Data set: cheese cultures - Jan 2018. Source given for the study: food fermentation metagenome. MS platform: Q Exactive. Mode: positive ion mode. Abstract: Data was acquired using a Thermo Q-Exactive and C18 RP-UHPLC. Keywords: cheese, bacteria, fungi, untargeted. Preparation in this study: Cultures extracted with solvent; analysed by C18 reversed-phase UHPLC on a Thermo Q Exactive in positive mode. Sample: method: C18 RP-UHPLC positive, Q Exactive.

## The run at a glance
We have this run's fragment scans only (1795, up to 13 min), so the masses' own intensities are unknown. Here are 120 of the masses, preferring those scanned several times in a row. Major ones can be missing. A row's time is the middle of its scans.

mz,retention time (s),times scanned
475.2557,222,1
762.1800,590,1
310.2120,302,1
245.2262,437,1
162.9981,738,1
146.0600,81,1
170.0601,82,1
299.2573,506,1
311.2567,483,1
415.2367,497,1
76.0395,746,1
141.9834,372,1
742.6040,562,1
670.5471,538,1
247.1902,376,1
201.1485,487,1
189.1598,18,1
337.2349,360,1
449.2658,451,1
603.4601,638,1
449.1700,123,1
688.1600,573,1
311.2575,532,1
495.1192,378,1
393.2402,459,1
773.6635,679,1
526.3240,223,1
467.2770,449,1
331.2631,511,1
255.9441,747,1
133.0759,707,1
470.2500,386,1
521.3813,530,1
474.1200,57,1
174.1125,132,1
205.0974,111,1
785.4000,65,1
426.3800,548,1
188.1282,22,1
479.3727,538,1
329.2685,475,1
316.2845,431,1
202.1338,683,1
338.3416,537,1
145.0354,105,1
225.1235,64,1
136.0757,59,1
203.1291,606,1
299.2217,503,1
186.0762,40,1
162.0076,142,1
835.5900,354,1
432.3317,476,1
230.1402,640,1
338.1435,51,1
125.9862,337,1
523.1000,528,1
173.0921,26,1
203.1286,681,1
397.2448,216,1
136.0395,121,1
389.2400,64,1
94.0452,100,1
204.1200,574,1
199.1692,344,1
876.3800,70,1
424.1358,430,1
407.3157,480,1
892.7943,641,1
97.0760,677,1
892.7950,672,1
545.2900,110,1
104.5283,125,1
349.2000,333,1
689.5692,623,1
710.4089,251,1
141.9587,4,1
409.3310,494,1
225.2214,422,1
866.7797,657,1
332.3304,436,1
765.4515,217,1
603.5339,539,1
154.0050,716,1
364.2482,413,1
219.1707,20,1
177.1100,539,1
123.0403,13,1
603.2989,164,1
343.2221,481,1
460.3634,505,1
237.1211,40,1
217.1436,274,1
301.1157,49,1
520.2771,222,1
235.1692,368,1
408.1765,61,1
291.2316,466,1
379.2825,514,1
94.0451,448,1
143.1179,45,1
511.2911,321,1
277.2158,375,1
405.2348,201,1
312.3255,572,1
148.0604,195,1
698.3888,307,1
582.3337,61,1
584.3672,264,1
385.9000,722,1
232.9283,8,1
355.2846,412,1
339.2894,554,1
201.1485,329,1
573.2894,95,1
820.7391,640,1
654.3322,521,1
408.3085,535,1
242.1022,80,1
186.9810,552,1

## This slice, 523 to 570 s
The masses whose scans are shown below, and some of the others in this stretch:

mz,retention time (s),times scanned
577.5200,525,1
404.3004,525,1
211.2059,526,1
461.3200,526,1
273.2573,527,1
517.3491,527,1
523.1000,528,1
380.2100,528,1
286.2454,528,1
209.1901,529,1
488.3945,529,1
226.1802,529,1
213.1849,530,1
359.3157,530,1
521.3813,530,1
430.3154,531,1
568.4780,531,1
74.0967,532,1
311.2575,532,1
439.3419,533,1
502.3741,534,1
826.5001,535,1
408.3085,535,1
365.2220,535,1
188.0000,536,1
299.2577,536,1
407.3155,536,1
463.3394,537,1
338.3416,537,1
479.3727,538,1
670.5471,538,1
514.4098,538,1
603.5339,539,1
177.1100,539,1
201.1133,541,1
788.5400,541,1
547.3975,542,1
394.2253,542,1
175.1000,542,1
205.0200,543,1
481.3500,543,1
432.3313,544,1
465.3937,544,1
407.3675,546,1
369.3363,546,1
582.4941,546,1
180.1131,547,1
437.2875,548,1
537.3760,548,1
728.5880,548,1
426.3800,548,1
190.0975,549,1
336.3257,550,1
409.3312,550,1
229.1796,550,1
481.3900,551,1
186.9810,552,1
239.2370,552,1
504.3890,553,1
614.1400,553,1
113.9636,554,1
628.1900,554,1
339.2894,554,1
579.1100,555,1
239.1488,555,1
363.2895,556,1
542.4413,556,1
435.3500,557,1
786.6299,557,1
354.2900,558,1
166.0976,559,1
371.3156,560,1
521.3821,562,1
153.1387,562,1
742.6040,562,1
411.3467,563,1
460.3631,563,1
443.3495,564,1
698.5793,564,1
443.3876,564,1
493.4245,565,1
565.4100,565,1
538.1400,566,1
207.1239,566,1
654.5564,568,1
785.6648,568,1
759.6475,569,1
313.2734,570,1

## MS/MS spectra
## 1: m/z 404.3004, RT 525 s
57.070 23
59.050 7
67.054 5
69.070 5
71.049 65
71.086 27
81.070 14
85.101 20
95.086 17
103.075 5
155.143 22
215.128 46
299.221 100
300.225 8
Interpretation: Ion C21H42NO6+, likely [M+NH4]+ of C21H38O6; structure open. Estimated probability 1.00. Class: Glycerolipids.
Peak assignments: 299.221 C17H31O4+; 215.128 C11H19O4+; 155.143 C10H19O+; 103.075 C5H11O2+; 95.086 C7H11+; 85.101 C6H13+; 81.070 C6H9+; 71.086 C5H11+; 71.049 C4H7O+; 69.070 C5H9+; 67.054 C5H7+; 59.050 C3H7O+; 57.070 C4H9+

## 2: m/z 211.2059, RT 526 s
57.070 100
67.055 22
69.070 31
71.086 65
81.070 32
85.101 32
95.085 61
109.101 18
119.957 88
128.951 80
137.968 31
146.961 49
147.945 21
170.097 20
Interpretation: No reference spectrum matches. No confident formula. Fragments with one fitting formula: 109.101 C8H13+, 95.085 C7H11+, 85.101 C6H13+, 81.070 C6H9+, 71.086 C5H11+, 69.070 C5H9+, 67.055 C5H7+, 57.070 C4H9+.

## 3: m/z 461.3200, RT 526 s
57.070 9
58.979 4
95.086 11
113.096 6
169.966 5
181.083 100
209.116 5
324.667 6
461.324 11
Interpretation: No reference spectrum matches. No confident formula. Fragments with one fitting formula: 113.096 C7H13O+, 95.086 C7H11+, 57.070 C4H9+.

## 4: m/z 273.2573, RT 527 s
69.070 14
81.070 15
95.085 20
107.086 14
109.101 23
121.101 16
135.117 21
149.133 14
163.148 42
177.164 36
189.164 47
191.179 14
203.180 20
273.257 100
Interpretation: The ion is C20H33+. Estimated probability 1.00.
Peak assignments: 273.257 C20H33+ precursor; 203.180 C15H23+; 191.179 C14H23+; 189.164 C14H21+; 177.164 C13H21+; 163.148 C12H19+; 149.133 C11H17+; 135.117 C10H15+; 121.101 C9H13+; 109.101 C8H13+; 107.086 C8H11+; 95.085 C7H11+; 81.070 C6H9+; 69.070 C5H9+

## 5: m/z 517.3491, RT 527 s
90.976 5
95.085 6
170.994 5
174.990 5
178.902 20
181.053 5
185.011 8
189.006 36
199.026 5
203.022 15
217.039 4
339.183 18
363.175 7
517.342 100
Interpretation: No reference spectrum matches. No confident formula. Fragments with one fitting formula: 95.085 C7H11+.

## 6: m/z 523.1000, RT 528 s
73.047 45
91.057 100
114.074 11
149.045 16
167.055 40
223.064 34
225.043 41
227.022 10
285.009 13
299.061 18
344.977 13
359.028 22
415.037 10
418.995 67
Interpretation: Likely siloxane background ion. Estimated probability 0.95.

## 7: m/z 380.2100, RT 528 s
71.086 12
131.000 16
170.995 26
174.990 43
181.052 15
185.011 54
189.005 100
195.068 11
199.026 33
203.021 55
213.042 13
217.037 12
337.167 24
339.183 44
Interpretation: Likely metal adduct ion. Estimated probability 0.87.

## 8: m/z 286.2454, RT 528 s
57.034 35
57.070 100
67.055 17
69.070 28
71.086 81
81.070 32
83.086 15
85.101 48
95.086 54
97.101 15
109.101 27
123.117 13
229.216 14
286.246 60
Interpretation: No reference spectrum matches. No confident formula. Fragments with one fitting formula: 85.101 C6H13+, 83.086 C6H11+, 81.070 C6H9+, 71.086 C5H11+, 69.070 C5H9+, 67.055 C5H7+, 57.070 C4H9+, 57.034 C3H5O+.

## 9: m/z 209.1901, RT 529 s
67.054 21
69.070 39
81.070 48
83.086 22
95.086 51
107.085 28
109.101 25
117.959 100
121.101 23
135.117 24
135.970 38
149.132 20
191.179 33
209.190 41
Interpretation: The ion is C14H25O+. Estimated probability 1.00.
Peak assignments: 209.190 C14H25O+ precursor; 191.179 C14H23+; 149.132 C11H17+; 135.117 C10H15+; 121.101 C9H13+; 109.101 C8H13+; 107.085 C8H11+; 95.086 C7H11+; 83.086 C6H11+; 81.070 C6H9+; 69.070 C5H9+; 67.054 C5H7+

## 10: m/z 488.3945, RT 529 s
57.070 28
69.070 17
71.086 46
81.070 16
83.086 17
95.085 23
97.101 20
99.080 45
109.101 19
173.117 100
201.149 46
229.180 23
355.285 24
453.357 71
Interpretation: Ion formula probably C27H54NO6+.
Peak assignments: 453.357 C27H49O5+; 355.285 C21H39O4+; 229.180 C13H25O3+; 201.149 C11H21O3+; 173.117 C9H17O3+; 109.101 C8H13+; 99.080 C6H11O+; 97.101 C7H13+; 95.085 C7H11+; 83.086 C6H11+; 81.070 C6H9+; 71.086 C5H11+; 69.070 C5H9+; 57.070 C4H9+

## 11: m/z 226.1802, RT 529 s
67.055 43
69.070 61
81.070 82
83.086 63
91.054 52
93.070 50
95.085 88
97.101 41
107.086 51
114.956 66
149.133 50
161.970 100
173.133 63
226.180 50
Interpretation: The ion is C13H24NO2+. Estimated probability 1.00.
Peak assignments: 226.180 C13H24NO2+ precursor; 173.133 C13H17+; 149.133 C11H17+; 107.086 C8H11+; 97.101 C7H13+; 95.085 C7H11+; 93.070 C7H9+; 91.054 C7H7+; 83.086 C6H11+; 81.070 C6H9+; 69.070 C5H9+; 67.055 C5H7+

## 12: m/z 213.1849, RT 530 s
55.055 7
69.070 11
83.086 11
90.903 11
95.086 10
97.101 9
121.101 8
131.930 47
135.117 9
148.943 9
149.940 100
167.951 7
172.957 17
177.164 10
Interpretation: Likely inorganic or metal-containing ion. Estimated probability 0.80.

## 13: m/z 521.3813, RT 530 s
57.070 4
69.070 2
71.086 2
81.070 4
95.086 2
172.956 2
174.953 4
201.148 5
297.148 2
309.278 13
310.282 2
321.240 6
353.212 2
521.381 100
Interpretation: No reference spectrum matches. No confident formula. Fragments with one fitting formula: 95.086 C7H11+, 81.070 C6H9+, 71.086 C5H11+, 69.070 C5H9+, 57.070 C4H9+.

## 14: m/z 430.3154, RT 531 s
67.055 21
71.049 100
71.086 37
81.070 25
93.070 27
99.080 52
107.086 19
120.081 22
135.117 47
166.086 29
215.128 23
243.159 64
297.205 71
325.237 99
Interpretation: The ion is C23H44NO6+. Estimated probability 0.99. Class: Glycerolipids.
Peak assignments: 325.237 C19H33O4+; 297.205 C17H29O4+; 243.159 C13H23O4+; 215.128 C11H19O4+; 166.086 C9H12NO2+; 135.117 C10H15+; 107.086 C8H11+; 99.080 C6H11O+; 93.070 C7H9+; 81.070 C6H9+; 71.086 C5H11+; 71.049 C4H7O+; 67.055 C5H7+

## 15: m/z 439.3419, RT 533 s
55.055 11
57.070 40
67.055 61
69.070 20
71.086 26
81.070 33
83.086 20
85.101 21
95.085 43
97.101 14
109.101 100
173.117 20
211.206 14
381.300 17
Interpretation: Ion formula probably C26H47O5+. Estimated probability 0.59.
Peak assignments: 381.300 C23H41O4+; 211.206 C14H27O+; 173.117 C9H17O3+; 109.101 C8H13+; 97.101 C7H13+; 95.085 C7H11+; 85.101 C6H13+; 83.086 C6H11+; 81.070 C6H9+; 71.086 C5H11+; 69.070 C5H9+; 67.055 C5H7+; 57.070 C4H9+; 55.055 C4H7+

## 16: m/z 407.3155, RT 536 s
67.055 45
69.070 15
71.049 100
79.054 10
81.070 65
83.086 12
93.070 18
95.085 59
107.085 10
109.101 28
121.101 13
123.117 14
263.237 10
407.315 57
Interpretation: The ion is C25H43O4+. Estimated probability 1.00.
Peak assignments: 407.315 C25H43O4+ precursor; 263.237 C18H31O+; 123.117 C9H15+; 121.101 C9H13+; 109.101 C8H13+; 107.085 C8H11+; 95.085 C7H11+; 93.070 C7H9+; 83.086 C6H11+; 81.070 C6H9+; 79.054 C6H7+; 71.049 C4H7O+; 69.070 C5H9+; 67.055 C5H7+

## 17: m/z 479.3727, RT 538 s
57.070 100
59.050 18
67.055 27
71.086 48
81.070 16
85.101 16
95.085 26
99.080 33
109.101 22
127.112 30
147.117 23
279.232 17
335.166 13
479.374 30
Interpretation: The ion is C29H51O5+. Estimated probability 0.96. Class: Glycerolipids.
Peak assignments: 479.374 C29H51O5+ precursor; 279.232 C18H31O2+; 147.117 C11H15+; 127.112 C8H15O+; 109.101 C8H13+; 99.080 C6H11O+; 95.085 C7H11+; 85.101 C6H13+; 81.070 C6H9+; 71.086 C5H11+; 67.055 C5H7+; 59.050 C3H7O+; 57.070 C4H9+

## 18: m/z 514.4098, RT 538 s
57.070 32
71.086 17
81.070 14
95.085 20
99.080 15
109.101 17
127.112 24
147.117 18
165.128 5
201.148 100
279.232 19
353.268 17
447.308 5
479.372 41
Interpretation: Ion formula probably C29H56NO6+.
Peak assignments: 479.372 C29H51O5+; 353.268 C21H37O4+; 279.232 C18H31O2+; 201.148 C11H21O3+; 165.128 C11H17O+; 147.117 C11H15+; 127.112 C8H15O+; 109.101 C8H13+; 99.080 C6H11O+; 95.085 C7H11+; 81.070 C6H9+; 71.086 C5H11+; 57.070 C4H9+

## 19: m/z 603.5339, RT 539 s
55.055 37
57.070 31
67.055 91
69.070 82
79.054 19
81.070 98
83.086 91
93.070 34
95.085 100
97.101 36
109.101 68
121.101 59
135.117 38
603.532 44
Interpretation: Ion C39H71O4+, likely [M+H-H2O]+ of C39H72O5; structure open. Estimated probability 0.95. Class: Glycerolipids.
Peak assignments: 603.532 C39H71O4+ precursor; 135.117 C10H15+; 121.101 C9H13+; 109.101 C8H13+; 97.101 C7H13+; 95.085 C7H11+; 93.070 C7H9+; 83.086 C6H11+; 81.070 C6H9+; 79.054 C6H7+; 69.070 C5H9+; 67.055 C5H7+; 57.070 C4H9+; 55.055 C4H7+

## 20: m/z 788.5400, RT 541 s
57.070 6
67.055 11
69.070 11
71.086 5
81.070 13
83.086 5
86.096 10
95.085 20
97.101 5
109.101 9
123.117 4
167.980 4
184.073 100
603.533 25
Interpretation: Ion C42H79NO10P+, likely [M+H]+ of C42H78NO10P; structure open. Estimated probability 0.96. Class: Glycerophospholipids.
Peak assignments: 603.533 C39H71O4+; 184.073 C5H15NO4P+; 109.101 C8H13+; 97.101 C7H13+; 95.085 C7H11+; 86.096 C5H12N+; 83.086 C6H11+; 81.070 C6H9+; 71.086 C5H11+; 69.070 C5H9+; 67.055 C5H7+; 57.070 C4H9+

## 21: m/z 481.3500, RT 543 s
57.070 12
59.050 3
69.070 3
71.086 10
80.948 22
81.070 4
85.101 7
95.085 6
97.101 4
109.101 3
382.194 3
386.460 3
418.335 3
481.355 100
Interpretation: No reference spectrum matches. No confident formula. Fragments with one fitting formula: 109.101 C8H13+, 97.101 C7H13+, 95.085 C7H11+, 85.101 C6H13+, 81.070 C6H9+, 71.086 C5H11+, 69.070 C5H9+, 59.050 C3H7O+, 57.070 C4H9+.

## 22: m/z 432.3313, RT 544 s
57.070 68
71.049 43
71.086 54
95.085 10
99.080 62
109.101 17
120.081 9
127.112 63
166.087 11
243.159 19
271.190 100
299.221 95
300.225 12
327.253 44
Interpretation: Ion formula probably C23H46NO6+.
Peak assignments: 327.253 C19H35O4+; 299.221 C17H31O4+; 271.190 C15H27O4+; 243.159 C13H23O4+; 166.087 C9H12NO2+; 127.112 C8H15O+; 109.101 C8H13+; 99.080 C6H11O+; 95.085 C7H11+; 71.086 C5H11+; 71.049 C4H7O+; 57.070 C4H9+

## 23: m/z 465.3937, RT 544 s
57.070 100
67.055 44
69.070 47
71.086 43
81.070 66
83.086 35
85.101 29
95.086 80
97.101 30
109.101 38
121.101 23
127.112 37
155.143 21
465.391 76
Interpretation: The ion is C29H53O4+. Estimated probability 0.96. Class: Glycerolipids.
Peak assignments: 465.391 C29H53O4+ precursor; 155.143 C10H19O+; 127.112 C8H15O+; 121.101 C9H13+; 109.101 C8H13+; 97.101 C7H13+; 95.086 C7H11+; 85.101 C6H13+; 83.086 C6H11+; 81.070 C6H9+; 71.086 C5H11+; 69.070 C5H9+; 67.055 C5H7+; 57.070 C4H9+

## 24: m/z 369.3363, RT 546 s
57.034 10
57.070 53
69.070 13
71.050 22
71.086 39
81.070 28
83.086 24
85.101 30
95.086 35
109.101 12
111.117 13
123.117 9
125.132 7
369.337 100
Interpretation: The ion is C23H45O3+. Estimated probability 1.00.
Peak assignments: 369.337 C23H45O3+ precursor; 125.132 C9H17+; 123.117 C9H15+; 111.117 C8H15+; 109.101 C8H13+; 95.086 C7H11+; 85.101 C6H13+; 83.086 C6H11+; 81.070 C6H9+; 71.086 C5H11+; 71.050 C4H7O+; 69.070 C5H9+; 57.070 C4H9+; 57.034 C3H5O+

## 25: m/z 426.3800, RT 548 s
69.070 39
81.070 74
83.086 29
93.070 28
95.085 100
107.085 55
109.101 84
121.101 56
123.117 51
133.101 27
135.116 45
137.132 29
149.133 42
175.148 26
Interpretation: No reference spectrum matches. No confident formula. Fragments with one fitting formula: 149.133 C11H17+, 137.132 C10H17+, 135.116 C10H15+, 133.101 C10H13+, 123.117 C9H15+, 121.101 C9H13+, 109.101 C8H13+, 107.085 C8H11+, 95.085 C7H11+, 93.070 C7H9+, 83.086 C6H11+, 81.070 C6H9+, 69.070 C5H9+.

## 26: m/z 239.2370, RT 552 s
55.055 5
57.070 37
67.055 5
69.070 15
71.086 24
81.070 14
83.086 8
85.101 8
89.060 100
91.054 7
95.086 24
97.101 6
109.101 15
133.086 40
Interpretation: Ion formula probably C16H31O+. This spectrum alone may not be enough to confirm it.

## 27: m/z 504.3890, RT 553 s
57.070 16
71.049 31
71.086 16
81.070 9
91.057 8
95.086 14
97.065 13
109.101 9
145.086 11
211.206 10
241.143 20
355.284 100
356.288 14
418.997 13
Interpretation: Ion formula probably C27H54NO7+. Estimated probability 0.55.
Peak assignments: 355.284 C21H39O4+; 241.143 C13H21O4+; 211.206 C14H27O+; 145.086 C7H13O3+; 109.101 C8H13+; 97.065 C6H9O+; 95.086 C7H11+; 81.070 C6H9+; 71.086 C5H11+; 71.049 C4H7O+; 57.070 C4H9+

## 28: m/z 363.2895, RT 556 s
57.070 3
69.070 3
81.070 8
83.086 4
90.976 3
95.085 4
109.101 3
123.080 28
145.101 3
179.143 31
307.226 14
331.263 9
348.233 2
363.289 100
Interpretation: The ion is C23H39O3+. Estimated probability 1.00. Class: Fatty Acyls.
Peak assignments: 363.289 C23H39O3+ precursor; 331.263 C22H35O2+; 307.226 C19H31O3+; 179.143 C12H19O+; 145.101 C11H13+; 123.080 C8H11O+; 109.101 C8H13+; 95.085 C7H11+; 83.086 C6H11+; 81.070 C6H9+; 69.070 C5H9+; 57.070 C4H9+

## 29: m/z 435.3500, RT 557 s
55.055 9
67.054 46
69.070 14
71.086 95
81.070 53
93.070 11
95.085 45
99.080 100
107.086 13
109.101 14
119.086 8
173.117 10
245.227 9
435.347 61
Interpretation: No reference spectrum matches. Tentative formulas, best first: C24H51O4S+ 0.60. The first would be C24H50O4S as [M+H]+. If C24H51O4S+: assigned product ions: 173.117 C9H17O3+, 119.086 C9H11+, 109.101 C8H13+, 107.086 C8H11+, 99.080 C6H11O+, 95.085 C7H11+, 93.070 C7H9+, 81.070 C6H9+, 71.086 C5H11+, 69.070 C5H9+, 67.054 C5H7+, 55.055 C4H7+.

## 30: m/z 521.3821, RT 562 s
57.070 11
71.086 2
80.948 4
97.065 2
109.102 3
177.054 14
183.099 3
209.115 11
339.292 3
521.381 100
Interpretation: Ion formula probably C29H54NaO6+. Another ion of the same compound would help confirm this. Estimated probability 0.52.
Peak assignments: 521.381 C29H54NaO6+ precursor; 209.115 C10H18NaO3+; 183.099 C8H16NaO3+; 177.054 C10H9O3+; 109.102 C8H13+; 97.065 C6H9O+; 71.086 C5H11+; 57.070 C4H9+

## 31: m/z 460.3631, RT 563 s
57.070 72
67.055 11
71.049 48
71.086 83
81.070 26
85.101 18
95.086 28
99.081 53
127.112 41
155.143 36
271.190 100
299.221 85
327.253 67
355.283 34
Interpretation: Ion C25H50NO6+, likely [M+NH4]+ of C25H46O6; structure open. Estimated probability 0.92. Class: Glycerolipids.
Peak assignments: 355.283 C21H39O4+; 327.253 C19H35O4+; 299.221 C17H31O4+; 271.190 C15H27O4+; 155.143 C10H19O+; 127.112 C8H15O+; 99.081 C6H11O+; 95.086 C7H11+; 85.101 C6H13+; 81.070 C6H9+; 71.086 C5H11+; 71.049 C4H7O+; 67.055 C5H7+; 57.070 C4H9+

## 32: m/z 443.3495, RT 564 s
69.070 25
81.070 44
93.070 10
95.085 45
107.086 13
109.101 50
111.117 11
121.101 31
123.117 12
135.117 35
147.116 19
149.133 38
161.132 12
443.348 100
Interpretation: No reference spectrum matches. Tentative formulas, best first: C24H47N2O5+ 0.15. Fragments with one fitting formula: 161.132 C12H17+, 149.133 C11H17+, 135.117 C10H15+, 123.117 C9H15+, 121.101 C9H13+, 111.117 C8H15+, 109.101 C8H13+, 107.086 C8H11+, 95.085 C7H11+, 93.070 C7H9+, 81.070 C6H9+, 69.070 C5H9+.

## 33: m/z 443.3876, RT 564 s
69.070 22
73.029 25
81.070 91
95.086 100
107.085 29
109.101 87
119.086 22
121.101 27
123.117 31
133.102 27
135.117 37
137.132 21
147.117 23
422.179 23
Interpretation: The ion is C30H51O2+. Estimated probability 0.98.
Peak assignments: 147.117 C11H15+; 137.132 C10H17+; 135.117 C10H15+; 133.102 C10H13+; 123.117 C9H15+; 121.101 C9H13+; 119.086 C9H11+; 109.101 C8H13+; 107.085 C8H11+; 95.086 C7H11+; 81.070 C6H9+; 73.029 C3H5O2+; 69.070 C5H9+

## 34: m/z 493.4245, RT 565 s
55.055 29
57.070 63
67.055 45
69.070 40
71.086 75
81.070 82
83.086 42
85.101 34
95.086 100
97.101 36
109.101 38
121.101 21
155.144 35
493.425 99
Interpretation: The ion is C31H57O4+. Estimated probability 1.00. Class: Glycerolipids.
Peak assignments: 493.425 C31H57O4+ precursor; 155.144 C10H19O+; 121.101 C9H13+; 109.101 C8H13+; 97.101 C7H13+; 95.086 C7H11+; 85.101 C6H13+; 83.086 C6H11+; 81.070 C6H9+; 71.086 C5H11+; 69.070 C5H9+; 67.055 C5H7+; 57.070 C4H9+; 55.055 C4H7+

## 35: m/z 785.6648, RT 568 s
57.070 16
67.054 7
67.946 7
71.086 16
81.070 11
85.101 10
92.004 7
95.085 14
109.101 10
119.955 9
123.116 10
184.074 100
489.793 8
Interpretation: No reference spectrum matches. No confident formula. Fragments with one fitting formula: 123.116 C9H15+, 109.101 C8H13+, 95.085 C7H11+, 85.101 C6H13+, 81.070 C6H9+, 71.086 C5H11+, 67.054 C5H7+, 57.070 C4H9+.

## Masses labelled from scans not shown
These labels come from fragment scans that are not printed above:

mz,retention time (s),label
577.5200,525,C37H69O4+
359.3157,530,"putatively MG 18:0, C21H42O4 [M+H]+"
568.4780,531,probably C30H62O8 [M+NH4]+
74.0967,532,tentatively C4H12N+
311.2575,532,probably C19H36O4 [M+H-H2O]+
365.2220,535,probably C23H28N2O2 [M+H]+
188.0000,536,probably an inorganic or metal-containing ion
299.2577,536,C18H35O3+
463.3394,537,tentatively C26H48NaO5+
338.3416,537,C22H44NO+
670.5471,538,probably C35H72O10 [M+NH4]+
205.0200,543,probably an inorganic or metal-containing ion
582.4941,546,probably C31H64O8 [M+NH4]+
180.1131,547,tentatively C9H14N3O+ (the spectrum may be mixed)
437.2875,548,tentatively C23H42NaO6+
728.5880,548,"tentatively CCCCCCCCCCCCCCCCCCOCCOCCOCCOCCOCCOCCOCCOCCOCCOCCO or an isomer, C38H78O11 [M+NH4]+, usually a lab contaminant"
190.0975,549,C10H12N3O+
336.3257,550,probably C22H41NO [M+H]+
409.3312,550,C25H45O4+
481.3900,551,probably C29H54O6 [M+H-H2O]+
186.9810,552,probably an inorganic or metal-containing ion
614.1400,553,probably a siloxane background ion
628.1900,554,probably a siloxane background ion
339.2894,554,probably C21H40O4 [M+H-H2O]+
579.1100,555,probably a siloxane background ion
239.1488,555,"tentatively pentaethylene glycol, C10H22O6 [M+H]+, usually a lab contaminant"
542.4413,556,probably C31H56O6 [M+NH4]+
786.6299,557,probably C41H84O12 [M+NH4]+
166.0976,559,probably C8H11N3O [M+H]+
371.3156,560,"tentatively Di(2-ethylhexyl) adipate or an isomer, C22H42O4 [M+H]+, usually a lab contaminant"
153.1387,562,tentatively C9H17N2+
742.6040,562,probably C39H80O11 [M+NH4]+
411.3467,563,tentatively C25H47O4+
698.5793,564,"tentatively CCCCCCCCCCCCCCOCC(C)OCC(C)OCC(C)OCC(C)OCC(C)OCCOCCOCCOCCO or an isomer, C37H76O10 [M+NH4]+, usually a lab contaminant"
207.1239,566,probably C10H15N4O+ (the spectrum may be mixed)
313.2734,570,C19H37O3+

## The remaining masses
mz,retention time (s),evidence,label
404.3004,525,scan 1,probably C21H38O6 [M+NH4]+
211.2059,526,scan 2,unknown
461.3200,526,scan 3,unknown
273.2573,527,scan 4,C20H33+
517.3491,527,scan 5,unknown
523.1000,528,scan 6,probably a siloxane background ion
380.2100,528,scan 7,probably a metal adduct ion
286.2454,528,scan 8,unknown
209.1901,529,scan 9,C14H25O+
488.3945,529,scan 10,tentatively C27H54NO6+
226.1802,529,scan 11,C13H24NO2+
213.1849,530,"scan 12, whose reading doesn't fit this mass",unknown
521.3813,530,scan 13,unknown
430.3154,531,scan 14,C23H44NO6+
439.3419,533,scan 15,tentatively C26H47O5+
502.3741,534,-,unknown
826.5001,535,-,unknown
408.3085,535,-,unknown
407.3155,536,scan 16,C25H43O4+
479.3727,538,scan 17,C29H51O5+
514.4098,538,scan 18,tentatively C29H56NO6+
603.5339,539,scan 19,probably C39H72O5 [M+H-H2O]+
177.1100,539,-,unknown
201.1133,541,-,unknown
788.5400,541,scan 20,probably C42H78NO10P [M+H]+
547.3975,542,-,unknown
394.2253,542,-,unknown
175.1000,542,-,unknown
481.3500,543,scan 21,unknown
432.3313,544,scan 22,tentatively C23H46NO6+
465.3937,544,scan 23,C29H53O4+
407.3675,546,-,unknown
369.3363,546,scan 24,C23H45O3+
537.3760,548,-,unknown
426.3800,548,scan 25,unknown
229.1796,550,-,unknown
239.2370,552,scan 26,tentatively C16H31O+
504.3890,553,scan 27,tentatively C27H54NO7+
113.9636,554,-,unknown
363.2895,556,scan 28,C23H39O3+
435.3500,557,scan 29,unknown
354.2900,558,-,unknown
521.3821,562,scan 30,tentatively C29H54NaO6+
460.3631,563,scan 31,probably C25H46O6 [M+NH4]+
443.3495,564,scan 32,unknown
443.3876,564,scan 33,C30H51O2+
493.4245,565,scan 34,C31H57O4+
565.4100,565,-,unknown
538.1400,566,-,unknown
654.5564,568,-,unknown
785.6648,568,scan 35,unknown
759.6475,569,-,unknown